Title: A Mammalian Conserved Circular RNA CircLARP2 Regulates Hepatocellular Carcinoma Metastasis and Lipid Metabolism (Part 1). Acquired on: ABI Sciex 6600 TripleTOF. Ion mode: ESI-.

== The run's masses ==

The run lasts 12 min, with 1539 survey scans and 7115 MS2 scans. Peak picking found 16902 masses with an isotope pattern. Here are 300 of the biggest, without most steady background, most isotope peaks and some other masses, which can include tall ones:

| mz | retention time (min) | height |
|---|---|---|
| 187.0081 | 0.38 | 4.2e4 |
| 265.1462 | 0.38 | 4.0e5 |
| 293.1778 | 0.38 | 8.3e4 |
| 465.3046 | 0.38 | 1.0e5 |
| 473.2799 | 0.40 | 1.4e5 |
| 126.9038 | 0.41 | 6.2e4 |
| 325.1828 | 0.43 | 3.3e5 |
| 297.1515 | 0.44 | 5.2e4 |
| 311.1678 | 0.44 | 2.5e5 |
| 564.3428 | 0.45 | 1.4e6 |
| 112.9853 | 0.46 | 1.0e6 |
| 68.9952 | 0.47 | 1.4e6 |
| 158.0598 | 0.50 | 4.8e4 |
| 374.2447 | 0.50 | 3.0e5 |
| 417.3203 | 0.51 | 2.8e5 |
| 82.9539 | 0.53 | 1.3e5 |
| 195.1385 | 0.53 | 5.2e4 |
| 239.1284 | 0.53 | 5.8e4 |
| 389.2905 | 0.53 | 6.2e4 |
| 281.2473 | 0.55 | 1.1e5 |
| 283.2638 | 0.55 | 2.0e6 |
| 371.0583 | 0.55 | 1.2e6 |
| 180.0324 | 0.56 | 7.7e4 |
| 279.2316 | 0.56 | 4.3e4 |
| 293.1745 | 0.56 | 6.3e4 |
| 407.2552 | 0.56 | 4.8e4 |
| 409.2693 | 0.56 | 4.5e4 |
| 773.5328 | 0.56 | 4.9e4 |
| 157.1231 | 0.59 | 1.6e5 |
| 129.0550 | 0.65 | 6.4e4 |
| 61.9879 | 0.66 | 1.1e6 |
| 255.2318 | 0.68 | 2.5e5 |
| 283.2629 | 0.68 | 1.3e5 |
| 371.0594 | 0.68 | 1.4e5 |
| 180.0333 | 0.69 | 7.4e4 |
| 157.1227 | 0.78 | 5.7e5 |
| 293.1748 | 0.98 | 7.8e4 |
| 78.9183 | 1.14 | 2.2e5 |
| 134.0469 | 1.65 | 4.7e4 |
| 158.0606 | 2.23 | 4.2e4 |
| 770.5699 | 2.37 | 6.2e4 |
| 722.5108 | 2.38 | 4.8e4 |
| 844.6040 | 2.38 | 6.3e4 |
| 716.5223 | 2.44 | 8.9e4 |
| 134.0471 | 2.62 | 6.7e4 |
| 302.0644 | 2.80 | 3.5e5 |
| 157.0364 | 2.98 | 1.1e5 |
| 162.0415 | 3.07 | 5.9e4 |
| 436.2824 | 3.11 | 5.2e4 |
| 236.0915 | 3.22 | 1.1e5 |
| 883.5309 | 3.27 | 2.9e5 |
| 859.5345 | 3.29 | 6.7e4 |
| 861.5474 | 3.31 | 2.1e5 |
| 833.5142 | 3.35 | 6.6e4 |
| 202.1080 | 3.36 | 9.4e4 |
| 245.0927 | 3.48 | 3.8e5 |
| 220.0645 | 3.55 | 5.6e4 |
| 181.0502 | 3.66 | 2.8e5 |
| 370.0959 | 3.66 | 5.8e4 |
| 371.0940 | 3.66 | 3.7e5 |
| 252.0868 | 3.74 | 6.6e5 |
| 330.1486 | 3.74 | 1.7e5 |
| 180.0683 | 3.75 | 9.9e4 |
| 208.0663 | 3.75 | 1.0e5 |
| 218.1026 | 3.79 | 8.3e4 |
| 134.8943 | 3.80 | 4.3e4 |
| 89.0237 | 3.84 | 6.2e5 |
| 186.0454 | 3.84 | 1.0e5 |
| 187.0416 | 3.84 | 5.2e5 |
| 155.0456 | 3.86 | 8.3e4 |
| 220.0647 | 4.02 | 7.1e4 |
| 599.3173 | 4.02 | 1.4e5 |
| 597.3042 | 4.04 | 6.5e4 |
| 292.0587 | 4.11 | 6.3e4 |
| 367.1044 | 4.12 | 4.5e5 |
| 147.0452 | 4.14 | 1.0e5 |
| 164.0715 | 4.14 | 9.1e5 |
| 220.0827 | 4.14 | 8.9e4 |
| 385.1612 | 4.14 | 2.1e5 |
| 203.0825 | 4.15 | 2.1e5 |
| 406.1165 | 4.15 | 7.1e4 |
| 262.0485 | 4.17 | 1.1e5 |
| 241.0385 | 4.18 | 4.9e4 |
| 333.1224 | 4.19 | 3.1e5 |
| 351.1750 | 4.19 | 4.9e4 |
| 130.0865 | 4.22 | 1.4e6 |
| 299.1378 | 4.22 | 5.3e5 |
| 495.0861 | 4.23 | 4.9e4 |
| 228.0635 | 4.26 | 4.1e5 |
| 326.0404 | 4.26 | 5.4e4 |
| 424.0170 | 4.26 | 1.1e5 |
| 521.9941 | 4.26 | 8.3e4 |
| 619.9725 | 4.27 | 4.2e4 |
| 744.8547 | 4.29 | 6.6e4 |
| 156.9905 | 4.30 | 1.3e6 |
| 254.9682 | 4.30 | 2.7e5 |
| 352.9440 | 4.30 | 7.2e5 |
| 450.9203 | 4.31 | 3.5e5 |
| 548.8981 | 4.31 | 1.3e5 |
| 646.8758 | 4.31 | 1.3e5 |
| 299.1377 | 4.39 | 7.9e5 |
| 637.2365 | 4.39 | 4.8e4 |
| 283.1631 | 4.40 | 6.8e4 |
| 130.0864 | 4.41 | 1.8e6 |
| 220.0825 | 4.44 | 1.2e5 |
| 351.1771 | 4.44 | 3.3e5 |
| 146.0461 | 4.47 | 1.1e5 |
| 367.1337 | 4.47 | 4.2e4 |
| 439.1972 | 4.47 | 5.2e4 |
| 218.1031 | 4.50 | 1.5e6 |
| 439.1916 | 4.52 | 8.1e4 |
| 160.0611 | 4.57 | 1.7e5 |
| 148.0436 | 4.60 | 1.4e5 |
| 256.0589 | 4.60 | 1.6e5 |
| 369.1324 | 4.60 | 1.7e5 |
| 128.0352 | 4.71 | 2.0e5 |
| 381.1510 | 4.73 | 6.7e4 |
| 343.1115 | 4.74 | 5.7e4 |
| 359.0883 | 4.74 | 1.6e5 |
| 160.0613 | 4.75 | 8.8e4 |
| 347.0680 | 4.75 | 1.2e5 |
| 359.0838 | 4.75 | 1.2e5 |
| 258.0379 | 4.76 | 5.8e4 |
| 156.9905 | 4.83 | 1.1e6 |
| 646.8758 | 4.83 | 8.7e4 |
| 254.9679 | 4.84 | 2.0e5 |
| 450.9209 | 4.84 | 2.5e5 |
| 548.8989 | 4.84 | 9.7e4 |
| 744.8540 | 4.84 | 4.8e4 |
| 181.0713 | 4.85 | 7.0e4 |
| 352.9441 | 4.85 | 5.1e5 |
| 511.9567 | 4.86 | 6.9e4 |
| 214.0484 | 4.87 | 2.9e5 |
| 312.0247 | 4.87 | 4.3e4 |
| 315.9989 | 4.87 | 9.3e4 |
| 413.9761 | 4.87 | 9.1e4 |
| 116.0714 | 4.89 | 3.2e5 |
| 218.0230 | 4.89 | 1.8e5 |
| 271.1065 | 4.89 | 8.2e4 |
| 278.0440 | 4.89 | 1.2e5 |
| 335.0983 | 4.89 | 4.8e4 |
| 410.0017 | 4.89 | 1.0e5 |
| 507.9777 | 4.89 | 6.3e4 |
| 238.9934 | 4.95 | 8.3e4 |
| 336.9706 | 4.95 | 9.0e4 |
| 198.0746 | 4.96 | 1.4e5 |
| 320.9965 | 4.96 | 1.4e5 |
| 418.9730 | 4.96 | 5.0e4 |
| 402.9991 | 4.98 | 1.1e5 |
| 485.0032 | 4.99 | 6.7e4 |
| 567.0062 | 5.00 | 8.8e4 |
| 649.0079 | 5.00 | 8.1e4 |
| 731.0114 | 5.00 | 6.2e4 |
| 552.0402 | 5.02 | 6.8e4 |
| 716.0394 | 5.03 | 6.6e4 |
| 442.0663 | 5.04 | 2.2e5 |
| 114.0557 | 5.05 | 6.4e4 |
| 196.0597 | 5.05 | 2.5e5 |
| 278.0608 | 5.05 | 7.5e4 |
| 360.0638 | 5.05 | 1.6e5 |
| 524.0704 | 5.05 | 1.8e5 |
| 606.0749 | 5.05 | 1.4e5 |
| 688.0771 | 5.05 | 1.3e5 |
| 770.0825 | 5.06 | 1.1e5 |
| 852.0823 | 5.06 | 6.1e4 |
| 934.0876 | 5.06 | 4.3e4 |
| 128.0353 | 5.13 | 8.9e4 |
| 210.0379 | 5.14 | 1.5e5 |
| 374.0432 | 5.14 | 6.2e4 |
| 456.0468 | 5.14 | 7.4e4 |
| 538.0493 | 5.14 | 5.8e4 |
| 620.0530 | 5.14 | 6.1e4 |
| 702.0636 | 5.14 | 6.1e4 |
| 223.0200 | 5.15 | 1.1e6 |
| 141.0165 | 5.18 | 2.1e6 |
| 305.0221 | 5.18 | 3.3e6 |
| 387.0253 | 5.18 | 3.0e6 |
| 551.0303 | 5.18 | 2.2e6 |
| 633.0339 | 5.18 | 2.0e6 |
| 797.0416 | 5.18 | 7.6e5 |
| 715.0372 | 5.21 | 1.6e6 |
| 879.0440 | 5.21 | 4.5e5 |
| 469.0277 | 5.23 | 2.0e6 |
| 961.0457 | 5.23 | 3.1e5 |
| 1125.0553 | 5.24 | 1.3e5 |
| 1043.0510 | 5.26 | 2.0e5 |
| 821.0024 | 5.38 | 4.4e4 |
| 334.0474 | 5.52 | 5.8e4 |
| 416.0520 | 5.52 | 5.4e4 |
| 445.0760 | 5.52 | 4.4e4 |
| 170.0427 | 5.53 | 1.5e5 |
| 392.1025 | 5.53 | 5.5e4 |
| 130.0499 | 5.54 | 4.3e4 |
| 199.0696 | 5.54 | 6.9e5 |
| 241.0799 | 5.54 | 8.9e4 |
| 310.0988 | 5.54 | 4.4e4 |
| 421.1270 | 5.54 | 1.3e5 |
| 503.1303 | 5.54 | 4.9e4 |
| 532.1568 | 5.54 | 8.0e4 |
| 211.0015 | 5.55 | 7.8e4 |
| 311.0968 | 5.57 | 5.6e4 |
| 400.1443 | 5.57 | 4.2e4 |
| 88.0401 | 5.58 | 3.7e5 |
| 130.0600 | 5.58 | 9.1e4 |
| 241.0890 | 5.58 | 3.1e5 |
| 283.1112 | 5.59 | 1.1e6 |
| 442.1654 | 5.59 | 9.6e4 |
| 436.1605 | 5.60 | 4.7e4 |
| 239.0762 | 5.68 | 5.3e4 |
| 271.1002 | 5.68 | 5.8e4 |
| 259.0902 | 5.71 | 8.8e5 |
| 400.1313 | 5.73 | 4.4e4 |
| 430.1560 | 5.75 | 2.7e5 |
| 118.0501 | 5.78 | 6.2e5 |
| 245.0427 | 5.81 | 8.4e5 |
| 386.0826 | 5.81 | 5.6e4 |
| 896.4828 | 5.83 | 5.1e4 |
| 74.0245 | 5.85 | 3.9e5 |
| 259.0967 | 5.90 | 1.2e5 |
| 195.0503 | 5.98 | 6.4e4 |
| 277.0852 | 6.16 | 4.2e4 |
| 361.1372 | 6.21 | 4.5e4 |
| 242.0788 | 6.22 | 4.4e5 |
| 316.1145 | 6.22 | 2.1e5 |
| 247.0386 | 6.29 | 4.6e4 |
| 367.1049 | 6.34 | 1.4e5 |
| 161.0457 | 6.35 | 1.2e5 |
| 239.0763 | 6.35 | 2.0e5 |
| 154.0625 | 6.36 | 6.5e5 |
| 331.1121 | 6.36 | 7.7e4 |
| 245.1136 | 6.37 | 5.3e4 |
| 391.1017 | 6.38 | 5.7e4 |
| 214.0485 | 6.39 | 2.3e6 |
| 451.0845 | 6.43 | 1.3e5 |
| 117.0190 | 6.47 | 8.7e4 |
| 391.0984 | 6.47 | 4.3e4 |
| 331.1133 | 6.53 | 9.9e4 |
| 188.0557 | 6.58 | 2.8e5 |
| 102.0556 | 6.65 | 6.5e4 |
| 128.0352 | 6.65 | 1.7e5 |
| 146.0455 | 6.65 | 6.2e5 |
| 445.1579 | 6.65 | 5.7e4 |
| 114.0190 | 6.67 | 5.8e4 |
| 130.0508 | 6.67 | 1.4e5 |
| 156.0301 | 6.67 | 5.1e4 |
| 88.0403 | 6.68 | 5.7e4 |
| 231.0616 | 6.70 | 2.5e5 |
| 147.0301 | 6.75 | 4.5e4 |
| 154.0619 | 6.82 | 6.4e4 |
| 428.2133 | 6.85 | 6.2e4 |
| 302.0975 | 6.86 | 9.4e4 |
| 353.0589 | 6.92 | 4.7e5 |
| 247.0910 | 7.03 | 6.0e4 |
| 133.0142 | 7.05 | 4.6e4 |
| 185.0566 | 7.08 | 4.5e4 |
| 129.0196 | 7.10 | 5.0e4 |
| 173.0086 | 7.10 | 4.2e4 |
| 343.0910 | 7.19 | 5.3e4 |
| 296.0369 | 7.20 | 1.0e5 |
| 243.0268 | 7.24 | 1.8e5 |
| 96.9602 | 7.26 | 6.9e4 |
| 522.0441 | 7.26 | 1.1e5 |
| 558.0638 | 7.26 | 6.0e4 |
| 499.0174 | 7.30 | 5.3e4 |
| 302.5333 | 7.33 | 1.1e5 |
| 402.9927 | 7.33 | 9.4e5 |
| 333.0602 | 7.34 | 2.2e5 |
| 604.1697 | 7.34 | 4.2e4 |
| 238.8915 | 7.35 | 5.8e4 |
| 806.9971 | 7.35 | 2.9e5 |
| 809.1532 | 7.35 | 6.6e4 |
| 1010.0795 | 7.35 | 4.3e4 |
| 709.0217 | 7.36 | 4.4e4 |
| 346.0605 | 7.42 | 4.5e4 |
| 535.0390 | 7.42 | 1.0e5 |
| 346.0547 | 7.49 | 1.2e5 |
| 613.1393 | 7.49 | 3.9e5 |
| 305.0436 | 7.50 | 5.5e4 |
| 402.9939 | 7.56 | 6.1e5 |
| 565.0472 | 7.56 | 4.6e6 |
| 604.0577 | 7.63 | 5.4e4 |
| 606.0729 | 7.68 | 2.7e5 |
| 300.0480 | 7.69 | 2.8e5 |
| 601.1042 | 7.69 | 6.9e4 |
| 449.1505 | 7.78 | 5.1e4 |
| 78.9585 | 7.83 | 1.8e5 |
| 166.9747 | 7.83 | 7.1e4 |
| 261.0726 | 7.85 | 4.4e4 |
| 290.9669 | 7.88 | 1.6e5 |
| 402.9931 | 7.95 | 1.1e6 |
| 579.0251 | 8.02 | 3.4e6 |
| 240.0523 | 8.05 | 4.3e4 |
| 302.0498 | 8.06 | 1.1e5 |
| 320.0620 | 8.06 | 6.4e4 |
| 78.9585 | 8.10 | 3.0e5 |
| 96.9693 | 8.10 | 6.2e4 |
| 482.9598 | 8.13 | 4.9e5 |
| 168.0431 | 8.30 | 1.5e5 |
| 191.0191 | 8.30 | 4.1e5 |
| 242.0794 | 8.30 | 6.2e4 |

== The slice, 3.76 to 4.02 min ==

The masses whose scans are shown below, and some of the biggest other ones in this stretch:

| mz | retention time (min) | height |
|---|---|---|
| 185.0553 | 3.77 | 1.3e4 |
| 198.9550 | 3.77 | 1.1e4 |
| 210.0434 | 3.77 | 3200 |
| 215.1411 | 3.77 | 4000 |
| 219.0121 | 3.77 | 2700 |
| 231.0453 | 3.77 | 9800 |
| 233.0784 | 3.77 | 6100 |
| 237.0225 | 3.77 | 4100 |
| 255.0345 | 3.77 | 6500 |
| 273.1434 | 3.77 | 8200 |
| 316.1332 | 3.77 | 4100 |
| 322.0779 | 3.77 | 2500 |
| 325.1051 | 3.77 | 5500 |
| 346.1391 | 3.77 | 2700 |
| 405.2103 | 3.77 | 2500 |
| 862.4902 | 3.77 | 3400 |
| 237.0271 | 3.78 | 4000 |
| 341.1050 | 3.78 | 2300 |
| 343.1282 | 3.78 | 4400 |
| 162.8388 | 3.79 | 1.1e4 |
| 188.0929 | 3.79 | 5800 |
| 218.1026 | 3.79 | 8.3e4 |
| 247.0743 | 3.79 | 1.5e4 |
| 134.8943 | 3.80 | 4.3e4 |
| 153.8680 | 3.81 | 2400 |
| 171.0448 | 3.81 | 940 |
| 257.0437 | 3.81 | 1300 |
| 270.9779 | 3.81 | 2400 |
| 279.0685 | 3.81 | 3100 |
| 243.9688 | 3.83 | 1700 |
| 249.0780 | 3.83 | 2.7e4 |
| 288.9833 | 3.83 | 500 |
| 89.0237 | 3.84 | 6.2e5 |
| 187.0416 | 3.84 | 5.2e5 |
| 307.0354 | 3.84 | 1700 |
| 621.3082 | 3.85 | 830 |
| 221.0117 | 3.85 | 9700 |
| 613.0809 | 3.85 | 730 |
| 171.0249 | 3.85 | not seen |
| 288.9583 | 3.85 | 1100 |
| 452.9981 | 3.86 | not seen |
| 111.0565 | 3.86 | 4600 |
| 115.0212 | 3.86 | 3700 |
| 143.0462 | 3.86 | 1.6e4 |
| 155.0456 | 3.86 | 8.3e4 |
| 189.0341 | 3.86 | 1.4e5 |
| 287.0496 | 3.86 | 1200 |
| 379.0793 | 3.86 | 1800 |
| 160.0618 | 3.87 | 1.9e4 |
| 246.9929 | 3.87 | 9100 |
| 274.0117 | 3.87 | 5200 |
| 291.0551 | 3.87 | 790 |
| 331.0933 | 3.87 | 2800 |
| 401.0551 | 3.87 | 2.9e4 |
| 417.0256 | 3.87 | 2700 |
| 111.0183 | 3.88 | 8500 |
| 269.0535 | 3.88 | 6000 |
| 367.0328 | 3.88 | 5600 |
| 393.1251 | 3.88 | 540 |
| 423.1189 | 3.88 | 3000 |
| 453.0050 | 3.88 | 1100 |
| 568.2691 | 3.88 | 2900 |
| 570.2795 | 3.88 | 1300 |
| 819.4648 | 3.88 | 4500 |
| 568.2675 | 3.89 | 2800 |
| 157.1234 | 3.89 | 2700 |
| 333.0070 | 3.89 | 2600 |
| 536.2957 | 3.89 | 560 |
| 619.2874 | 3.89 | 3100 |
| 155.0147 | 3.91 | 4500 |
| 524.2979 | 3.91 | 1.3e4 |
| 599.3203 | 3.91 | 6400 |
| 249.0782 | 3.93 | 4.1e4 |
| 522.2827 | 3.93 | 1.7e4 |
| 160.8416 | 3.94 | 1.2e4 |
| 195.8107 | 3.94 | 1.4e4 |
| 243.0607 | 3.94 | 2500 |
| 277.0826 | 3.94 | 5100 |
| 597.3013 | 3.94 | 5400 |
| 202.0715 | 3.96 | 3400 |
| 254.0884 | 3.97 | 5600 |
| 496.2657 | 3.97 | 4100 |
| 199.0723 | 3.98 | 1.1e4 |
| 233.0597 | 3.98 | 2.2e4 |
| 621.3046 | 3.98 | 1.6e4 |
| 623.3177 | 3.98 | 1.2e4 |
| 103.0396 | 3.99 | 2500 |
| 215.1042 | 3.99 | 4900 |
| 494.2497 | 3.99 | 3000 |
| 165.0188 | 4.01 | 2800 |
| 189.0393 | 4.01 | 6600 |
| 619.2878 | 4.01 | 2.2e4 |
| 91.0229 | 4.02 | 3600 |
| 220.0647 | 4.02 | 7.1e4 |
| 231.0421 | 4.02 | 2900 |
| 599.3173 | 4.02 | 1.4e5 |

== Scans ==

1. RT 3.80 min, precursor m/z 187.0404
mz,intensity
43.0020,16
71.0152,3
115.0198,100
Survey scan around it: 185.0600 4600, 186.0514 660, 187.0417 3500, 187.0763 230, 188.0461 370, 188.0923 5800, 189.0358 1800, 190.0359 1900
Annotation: Tentative formulas, best first: C11H7O3- 0.79. The first would be C11H8O3 as [M-H]-. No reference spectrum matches.

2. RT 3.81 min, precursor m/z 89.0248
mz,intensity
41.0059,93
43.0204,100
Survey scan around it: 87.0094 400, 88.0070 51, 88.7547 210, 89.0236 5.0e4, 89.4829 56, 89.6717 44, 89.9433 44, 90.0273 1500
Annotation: Composition C3H5O3-; not identified further. A better scan would help confirm this.

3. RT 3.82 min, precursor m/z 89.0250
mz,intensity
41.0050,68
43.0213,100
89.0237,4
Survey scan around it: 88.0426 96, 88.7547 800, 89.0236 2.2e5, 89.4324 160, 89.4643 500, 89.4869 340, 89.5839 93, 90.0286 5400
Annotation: Composition C3H5O3-; not identified further. A better scan would help confirm this.

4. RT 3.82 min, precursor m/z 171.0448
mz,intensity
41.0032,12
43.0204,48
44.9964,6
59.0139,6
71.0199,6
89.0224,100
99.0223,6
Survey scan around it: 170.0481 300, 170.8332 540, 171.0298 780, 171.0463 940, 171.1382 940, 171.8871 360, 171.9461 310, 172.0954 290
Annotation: Formula: undetermined. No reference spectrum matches. The spectrum may be mixed.

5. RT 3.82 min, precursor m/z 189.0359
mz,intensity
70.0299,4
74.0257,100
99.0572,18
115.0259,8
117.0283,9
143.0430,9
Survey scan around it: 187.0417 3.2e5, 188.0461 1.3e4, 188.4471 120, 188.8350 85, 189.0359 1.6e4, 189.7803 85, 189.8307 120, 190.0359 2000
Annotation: By mass alone: 99.0572 C4H7N2O-, 74.0257 C2H4NO2-. Often a marker: 74.0257 (glycinate); isomers are possible. Formula: undetermined. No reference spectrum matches.

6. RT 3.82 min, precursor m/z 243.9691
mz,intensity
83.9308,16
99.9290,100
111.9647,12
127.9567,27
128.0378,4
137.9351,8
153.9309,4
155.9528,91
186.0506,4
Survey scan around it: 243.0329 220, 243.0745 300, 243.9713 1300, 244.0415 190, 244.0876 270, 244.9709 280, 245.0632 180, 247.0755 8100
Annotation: Likely inorganic or metal-containing ion. Confidence 0.80.

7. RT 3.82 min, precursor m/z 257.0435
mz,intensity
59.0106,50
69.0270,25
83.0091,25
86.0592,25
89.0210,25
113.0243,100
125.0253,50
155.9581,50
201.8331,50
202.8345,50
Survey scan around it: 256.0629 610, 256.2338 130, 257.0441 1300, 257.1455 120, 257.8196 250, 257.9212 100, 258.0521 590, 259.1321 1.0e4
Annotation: By mass alone: 125.0253 C6H5O3-, 113.0243 C5H5O3-. Often a marker: 113.0243 (hexuronic acid or hexose fragment); isomers are possible. Formula: undetermined. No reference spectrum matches.

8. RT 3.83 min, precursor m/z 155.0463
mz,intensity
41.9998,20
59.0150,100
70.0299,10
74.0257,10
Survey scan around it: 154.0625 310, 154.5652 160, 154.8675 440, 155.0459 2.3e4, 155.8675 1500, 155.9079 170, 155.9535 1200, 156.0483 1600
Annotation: Tentative composition C6H7N2O3-. A better scan would help confirm this. Confidence 0.85.
Annotated peaks: m/z 74.0257 C2H4NO2- (loss of C4H3NO); m/z 70.0299 C3H4NO- (loss of C3H3NO2); m/z 59.0150 C2H3O2- (loss of C4H4N2O); m/z 41.9998 CNO-

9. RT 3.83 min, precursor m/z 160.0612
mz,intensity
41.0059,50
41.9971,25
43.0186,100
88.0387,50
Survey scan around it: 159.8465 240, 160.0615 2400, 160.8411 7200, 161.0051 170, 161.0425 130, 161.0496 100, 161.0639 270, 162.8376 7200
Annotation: Ion C6H10NO4-, likely [M-H]- of C6H11NO4; structure open.

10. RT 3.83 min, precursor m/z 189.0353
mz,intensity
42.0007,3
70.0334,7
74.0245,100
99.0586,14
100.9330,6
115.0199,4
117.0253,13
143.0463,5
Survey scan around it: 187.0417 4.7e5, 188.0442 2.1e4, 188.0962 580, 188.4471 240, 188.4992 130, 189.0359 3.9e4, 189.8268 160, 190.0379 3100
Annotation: By mass alone: 74.0245 C2H4NO2-. Often a marker: 74.0245 (glycinate); isomers are possible. Tentative formulas, best first: C6H9N2O3S- 0.19. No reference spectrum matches.

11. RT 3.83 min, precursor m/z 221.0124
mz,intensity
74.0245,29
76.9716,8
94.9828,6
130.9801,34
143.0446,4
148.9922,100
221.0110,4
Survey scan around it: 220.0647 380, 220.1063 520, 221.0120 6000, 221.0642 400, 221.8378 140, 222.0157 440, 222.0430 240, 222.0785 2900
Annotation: Likely metal adduct ion. Confidence 0.58.

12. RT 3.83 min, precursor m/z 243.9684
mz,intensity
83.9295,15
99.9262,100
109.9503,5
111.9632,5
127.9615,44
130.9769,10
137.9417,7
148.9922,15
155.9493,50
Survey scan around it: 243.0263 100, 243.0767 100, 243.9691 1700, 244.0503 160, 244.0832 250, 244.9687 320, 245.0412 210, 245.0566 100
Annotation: Likely inorganic or metal-containing ion. Confidence 0.80.

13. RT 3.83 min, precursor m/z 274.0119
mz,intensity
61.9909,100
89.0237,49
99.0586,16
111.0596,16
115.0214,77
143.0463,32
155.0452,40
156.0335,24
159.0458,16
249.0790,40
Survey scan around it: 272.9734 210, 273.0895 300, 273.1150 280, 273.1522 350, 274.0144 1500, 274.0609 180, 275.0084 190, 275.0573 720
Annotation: By mass alone: 89.0237 C3H5O3-. Often a marker: 89.0237 (lactate); isomers are possible. Formula: undetermined. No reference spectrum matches.

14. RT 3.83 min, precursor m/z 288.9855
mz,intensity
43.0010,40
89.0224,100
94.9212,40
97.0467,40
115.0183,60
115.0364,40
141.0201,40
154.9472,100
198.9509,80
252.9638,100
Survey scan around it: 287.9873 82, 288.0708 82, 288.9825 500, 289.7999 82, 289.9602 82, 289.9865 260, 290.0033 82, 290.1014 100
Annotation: Likely inorganic or metal-containing ion. A better scan would help confirm this. Confidence 0.69.

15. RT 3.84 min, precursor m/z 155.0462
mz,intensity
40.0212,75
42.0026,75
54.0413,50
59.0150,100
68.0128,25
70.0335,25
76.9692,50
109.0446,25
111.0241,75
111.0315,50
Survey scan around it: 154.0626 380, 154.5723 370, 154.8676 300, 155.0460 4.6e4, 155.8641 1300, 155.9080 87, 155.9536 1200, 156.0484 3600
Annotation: Tentative composition C6H7N2O3-. A better scan would help confirm this. Much of the strong signal is not assigned to this ion.

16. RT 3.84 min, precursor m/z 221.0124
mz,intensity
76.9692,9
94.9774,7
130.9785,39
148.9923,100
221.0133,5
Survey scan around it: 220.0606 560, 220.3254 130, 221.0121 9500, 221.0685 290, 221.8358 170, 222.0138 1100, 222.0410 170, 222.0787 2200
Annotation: Likely metal adduct ion. Confidence 0.58.

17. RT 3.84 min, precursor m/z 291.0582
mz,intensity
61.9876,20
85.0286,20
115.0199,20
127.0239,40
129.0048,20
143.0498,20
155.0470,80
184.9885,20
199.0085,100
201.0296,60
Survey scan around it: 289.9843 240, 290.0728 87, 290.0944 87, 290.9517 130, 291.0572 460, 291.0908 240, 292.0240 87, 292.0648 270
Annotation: Mass differences fit C6H10O5 to 129.0048. Tentative formulas, best first: C8H11N4O8- 0.21. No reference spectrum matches.

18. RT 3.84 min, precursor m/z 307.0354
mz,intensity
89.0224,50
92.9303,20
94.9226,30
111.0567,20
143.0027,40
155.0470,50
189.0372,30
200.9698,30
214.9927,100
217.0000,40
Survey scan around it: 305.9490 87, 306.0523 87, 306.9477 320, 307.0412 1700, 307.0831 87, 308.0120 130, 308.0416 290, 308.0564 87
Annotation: By mass alone: 111.0567 C5H7N2O-. Formula: undetermined. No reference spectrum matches.

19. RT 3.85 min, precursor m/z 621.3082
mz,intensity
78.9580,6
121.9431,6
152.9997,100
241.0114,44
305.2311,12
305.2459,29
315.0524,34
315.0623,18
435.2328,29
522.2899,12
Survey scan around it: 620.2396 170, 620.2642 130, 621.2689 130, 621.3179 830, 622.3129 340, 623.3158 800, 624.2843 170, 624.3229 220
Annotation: Composition C29H50O12P-; not identified further. A better scan would help confirm this.

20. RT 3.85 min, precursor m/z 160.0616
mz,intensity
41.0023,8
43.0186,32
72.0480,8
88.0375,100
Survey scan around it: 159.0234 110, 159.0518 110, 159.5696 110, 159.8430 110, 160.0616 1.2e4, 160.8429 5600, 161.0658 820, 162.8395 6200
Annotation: Composition C6H10NO4-; not identified further. A better scan would help confirm this. Much of the strong signal is not assigned to this ion.

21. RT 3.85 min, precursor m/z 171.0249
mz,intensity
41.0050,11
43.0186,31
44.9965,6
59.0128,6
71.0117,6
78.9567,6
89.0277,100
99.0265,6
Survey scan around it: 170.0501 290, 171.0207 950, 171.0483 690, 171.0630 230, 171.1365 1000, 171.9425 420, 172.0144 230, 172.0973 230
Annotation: By mass alone: 59.0128 C2H3O2-, 43.0186 C2H3O-. Formula: undetermined. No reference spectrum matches.

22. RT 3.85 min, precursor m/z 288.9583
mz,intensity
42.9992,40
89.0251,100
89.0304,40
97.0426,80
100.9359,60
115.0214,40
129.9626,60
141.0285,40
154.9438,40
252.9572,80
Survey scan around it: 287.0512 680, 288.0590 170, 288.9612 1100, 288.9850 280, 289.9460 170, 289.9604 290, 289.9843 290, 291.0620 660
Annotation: Likely inorganic or metal-containing ion. Confidence 0.65.

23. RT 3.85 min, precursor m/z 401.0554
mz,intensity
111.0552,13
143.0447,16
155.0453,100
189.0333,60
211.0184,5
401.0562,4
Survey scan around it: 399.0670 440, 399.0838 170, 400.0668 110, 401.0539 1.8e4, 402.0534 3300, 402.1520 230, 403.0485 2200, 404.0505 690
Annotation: Tentative composition C23H14O5P-. Possibly formed in the source. Much of the strong signal is not assigned to this ion.

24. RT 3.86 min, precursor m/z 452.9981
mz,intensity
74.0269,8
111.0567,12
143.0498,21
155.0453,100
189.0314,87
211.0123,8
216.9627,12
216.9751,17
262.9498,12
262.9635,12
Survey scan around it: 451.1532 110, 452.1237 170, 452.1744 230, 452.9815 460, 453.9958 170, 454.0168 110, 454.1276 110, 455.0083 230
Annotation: Likely Sitaxsentan, Cc1cc2c(cc1CC(=O)c1sccc1S(=O)(=O)Nc1onc(C)c1Cl)OCO2 (C18H15ClN2O6S2, [M-H]-). Confidence 0.71. Likely class: Benzodioxoles.
Ranked candidates for C18H15ClN2O6S2 [M-H]-: Sitaxsentan, Cc1cc2c(cc1CC(=O)c1sccc1S(=O)(=O)Nc1onc(C)c1Cl)OCO2: 0.71; none of these: 0.29
Annotated peaks: m/z 155.0453 C6H7N2O3-; m/z 143.0498 C10H7O-; m/z 111.0567 C5H7N2O-

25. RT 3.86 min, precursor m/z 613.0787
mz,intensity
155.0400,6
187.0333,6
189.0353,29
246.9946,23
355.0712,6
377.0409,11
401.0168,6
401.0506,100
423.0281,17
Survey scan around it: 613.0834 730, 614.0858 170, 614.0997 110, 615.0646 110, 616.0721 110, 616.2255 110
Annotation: Tentative formulas, best first: C27H21N2O13S- 0.09. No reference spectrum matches.

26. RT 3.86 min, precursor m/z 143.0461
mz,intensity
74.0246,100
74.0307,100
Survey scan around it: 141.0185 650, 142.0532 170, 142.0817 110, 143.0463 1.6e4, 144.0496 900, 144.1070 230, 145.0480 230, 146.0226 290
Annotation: Tentative composition C5H7N2O3-. Possibly formed in the source. Confidence 0.58.
Annotated peaks: m/z 74.0246 C2H4NO2- (loss of C3H3NO)

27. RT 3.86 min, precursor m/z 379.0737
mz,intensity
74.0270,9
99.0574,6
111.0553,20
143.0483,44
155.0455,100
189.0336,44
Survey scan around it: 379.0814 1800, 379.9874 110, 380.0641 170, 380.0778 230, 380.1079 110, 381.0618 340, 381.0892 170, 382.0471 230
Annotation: Composition C12H19N4O6S2-; not identified further. Confidence 0.95. Likely class: Carboxylic acids and derivatives.
Annotated peaks: m/z 189.0336 C6H9N2O3S-; m/z 155.0455 C6H7N2O3-; m/z 111.0553 C5H7N2O-; m/z 99.0574 C4H7N2O-

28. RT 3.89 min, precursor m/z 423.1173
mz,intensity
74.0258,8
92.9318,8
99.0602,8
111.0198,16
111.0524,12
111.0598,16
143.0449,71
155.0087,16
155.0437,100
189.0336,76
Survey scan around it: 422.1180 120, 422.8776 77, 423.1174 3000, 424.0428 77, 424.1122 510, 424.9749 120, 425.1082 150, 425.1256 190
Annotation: By mass alone: 143.0449 C5H7N2O3-, 74.0258 C2H4NO2-. Formula: undetermined. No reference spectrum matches.

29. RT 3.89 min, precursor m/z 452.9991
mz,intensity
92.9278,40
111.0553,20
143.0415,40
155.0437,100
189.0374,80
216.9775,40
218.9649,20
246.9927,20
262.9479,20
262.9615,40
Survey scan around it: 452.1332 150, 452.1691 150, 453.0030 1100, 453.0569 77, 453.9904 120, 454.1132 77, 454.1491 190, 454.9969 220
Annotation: Tentative composition C18H14ClN2O6S2-. Confidence 0.86. Likely class: Benzodioxoles. A better scan would help confirm this.
Annotated peaks: m/z 218.9649 C6H4ClN2O3S-; m/z 189.0374 C11H9OS-; m/z 111.0553 C5H7N2O-

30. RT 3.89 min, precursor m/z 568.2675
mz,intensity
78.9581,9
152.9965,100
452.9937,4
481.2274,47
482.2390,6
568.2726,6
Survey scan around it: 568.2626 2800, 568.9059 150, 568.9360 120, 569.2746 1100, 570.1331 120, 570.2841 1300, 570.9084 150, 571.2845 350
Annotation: A weak lead: LPS 22:6, C28H44NO9P, [M-H]-. Confidence 0.54.
Annotated peaks: m/z 568.2726 C28H43NO9P- precursor; m/z 152.9965 C3H6O5P-; m/z 78.9581 O3P-

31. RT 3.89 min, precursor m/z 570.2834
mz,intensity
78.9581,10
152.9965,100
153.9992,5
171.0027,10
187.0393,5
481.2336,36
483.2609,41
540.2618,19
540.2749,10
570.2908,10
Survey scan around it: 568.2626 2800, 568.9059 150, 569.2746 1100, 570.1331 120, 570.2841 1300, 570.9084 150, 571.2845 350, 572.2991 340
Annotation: Tentative composition C28H45NO9P-. Confidence 0.51. Likely class: Glycerophospholipids.
Annotated peaks: m/z 540.2749 C27H43NO8P- (loss of CH2O); m/z 481.2336 C25H38O7P- (loss of C3H7NO2); m/z 187.0393 C11H7O3-; m/z 152.9965 C3H6O5P-; m/z 78.9581 O3P-

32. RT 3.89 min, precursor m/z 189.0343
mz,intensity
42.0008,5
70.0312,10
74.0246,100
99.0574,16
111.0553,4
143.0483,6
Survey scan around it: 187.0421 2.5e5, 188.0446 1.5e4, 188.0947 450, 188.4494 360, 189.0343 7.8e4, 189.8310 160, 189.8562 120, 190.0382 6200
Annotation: Tentative formulas, best first: C6H9N2O3S- 0.87. The first would be C6H10N2O3S as [M-H]-. If C6H9N2O3S-: assigned ions: 111.0553 C5H7N2O-, 99.0574 C4H7N2O-, 74.0246 C2H4NO2-, 70.0312 C3H4NO-. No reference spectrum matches.

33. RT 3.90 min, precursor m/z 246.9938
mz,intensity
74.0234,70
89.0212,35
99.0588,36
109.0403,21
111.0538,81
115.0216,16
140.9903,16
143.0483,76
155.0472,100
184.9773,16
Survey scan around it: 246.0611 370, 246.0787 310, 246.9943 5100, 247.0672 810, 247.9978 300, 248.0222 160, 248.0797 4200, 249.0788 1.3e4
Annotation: Formula: undetermined. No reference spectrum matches.

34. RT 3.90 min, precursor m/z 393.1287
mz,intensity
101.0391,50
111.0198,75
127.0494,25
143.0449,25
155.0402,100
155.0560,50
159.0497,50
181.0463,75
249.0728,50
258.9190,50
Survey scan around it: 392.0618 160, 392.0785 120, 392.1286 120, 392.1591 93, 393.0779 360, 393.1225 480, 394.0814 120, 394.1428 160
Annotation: Tentative composition C16H20F3N2O6-. This ion alone may not settle the call. Confidence 0.53.
Annotated peaks: m/z 155.0560 C4H11O6-; m/z 127.0494 C3H6F3N2-; m/z 101.0391 C8H5-

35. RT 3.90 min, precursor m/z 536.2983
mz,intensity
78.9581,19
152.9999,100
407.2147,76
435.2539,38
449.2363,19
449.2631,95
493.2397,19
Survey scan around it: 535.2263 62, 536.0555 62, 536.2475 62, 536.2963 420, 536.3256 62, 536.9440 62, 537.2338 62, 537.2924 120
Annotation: Tentative composition C25H47NO9P-.

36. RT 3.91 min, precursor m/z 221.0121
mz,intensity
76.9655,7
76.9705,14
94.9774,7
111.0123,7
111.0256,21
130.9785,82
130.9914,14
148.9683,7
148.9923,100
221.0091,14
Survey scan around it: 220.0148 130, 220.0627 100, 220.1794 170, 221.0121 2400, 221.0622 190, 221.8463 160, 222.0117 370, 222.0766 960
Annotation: Likely metal adduct ion. Confidence 0.58.

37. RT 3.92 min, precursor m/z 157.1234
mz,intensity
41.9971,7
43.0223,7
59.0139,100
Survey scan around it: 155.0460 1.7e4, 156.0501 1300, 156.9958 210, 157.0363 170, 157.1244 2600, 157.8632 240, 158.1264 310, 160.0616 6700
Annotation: Ion C9H17O2-, likely [M-H]- of C9H18O2; structure open. Confidence 0.85.
Ranked candidates for C9H18O2 [M-H]-: Heptyl acetate, CCCCCCCOC(C)=O: 0.15; none of these: 0.85
Annotated peaks: m/z 59.0139 C2H3O2- (loss of C7H14)

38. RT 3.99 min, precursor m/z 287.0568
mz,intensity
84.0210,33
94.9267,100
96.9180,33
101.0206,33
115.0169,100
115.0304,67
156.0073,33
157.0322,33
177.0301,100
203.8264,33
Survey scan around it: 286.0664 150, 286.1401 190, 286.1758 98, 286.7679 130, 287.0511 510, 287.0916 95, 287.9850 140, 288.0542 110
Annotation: Tentative composition C12H15O6S-. A better scan would help confirm this. Much of the strong signal is not assigned to this ion.

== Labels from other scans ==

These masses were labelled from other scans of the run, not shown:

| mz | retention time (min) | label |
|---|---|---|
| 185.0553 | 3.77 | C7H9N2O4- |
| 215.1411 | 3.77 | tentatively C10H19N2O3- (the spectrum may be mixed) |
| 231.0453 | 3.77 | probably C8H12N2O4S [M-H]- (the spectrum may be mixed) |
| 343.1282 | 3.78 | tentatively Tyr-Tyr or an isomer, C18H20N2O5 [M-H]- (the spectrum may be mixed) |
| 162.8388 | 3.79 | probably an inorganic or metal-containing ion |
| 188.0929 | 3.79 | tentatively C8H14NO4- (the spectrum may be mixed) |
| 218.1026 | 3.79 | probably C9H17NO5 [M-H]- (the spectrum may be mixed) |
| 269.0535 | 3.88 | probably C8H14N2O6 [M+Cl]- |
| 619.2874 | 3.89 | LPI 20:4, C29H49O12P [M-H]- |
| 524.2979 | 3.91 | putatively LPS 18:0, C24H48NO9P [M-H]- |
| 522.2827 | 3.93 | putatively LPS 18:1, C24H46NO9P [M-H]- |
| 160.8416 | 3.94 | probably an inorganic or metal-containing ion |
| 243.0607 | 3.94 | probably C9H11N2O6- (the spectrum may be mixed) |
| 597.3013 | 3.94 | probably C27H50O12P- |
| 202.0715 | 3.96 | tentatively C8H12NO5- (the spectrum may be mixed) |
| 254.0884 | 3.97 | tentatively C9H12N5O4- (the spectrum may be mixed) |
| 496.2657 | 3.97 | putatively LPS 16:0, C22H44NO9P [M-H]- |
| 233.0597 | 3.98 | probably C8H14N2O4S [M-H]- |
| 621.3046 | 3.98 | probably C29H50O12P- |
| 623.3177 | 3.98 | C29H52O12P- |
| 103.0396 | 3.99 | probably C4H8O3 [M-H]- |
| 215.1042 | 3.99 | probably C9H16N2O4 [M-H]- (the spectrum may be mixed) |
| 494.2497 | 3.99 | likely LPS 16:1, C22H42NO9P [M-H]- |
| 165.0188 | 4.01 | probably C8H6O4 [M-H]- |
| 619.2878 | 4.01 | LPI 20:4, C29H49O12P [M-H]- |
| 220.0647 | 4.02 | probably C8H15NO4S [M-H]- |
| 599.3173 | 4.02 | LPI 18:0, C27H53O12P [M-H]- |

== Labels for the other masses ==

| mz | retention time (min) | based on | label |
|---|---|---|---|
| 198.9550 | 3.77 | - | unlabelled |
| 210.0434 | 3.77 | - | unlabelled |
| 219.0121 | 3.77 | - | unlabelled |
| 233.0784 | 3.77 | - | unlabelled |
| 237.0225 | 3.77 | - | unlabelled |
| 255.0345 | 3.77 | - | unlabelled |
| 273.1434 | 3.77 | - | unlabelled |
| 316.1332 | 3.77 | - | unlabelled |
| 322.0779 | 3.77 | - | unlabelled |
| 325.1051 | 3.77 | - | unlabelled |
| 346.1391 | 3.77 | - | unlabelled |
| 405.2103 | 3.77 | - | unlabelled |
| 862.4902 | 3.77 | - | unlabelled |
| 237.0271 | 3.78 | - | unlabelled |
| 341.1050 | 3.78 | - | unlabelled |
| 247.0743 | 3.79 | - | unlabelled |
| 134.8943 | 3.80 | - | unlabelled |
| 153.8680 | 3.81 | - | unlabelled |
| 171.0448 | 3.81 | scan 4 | unlabelled |
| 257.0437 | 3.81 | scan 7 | unlabelled |
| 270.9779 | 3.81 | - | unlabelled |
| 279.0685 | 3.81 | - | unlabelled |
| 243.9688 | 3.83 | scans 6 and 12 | probably an inorganic or metal-containing ion |
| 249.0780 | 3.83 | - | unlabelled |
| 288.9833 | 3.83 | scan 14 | probably an inorganic or metal-containing ion |
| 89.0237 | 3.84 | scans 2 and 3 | probably C3H5O3- |
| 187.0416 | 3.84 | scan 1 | unlabelled |
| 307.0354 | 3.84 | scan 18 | unlabelled |
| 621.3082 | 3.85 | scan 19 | probably C29H50O12P- |
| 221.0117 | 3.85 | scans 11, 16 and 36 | probably a metal adduct ion |
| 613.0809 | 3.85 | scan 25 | unlabelled |
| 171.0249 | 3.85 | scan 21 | unlabelled |
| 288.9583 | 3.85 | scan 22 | probably an inorganic or metal-containing ion |
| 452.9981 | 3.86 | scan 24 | likely Sitaxsentan, C18H15ClN2O6S2 [M-H]- (not in the survey scan, so doubtful) |
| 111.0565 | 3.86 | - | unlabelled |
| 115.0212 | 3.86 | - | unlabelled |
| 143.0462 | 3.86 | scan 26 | tentatively C5H7N2O3- |
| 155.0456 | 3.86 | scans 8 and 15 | tentatively C6H7N2O3- |
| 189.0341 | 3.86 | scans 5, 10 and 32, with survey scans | probably an isotope peak of 187.0416 |
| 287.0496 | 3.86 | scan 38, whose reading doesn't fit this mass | unlabelled |
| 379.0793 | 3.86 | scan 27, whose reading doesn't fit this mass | unlabelled |
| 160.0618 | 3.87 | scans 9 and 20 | probably C6H11NO4 [M-H]- |
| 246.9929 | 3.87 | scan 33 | unlabelled |
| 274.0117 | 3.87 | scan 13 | unlabelled |
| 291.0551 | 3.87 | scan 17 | unlabelled |
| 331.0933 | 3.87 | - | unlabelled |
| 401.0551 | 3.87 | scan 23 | tentatively C23H14O5P- (the spectrum may be mixed) |
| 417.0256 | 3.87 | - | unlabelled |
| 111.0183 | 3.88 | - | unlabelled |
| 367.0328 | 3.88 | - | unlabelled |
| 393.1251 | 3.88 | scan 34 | tentatively C16H20F3N2O6- |
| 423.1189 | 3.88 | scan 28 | unlabelled |
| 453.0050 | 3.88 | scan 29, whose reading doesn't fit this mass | unlabelled |
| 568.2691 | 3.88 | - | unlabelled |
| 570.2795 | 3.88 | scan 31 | tentatively C28H45NO9P- |
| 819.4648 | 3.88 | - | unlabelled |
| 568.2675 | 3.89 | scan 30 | tentatively LPS 22:6, C28H44NO9P [M-H]- |
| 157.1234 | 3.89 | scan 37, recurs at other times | probably C9H18O2 [M-H]- (perhaps background, or a peak's tail) |
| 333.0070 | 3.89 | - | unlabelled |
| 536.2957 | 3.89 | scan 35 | tentatively C25H47NO9P- |
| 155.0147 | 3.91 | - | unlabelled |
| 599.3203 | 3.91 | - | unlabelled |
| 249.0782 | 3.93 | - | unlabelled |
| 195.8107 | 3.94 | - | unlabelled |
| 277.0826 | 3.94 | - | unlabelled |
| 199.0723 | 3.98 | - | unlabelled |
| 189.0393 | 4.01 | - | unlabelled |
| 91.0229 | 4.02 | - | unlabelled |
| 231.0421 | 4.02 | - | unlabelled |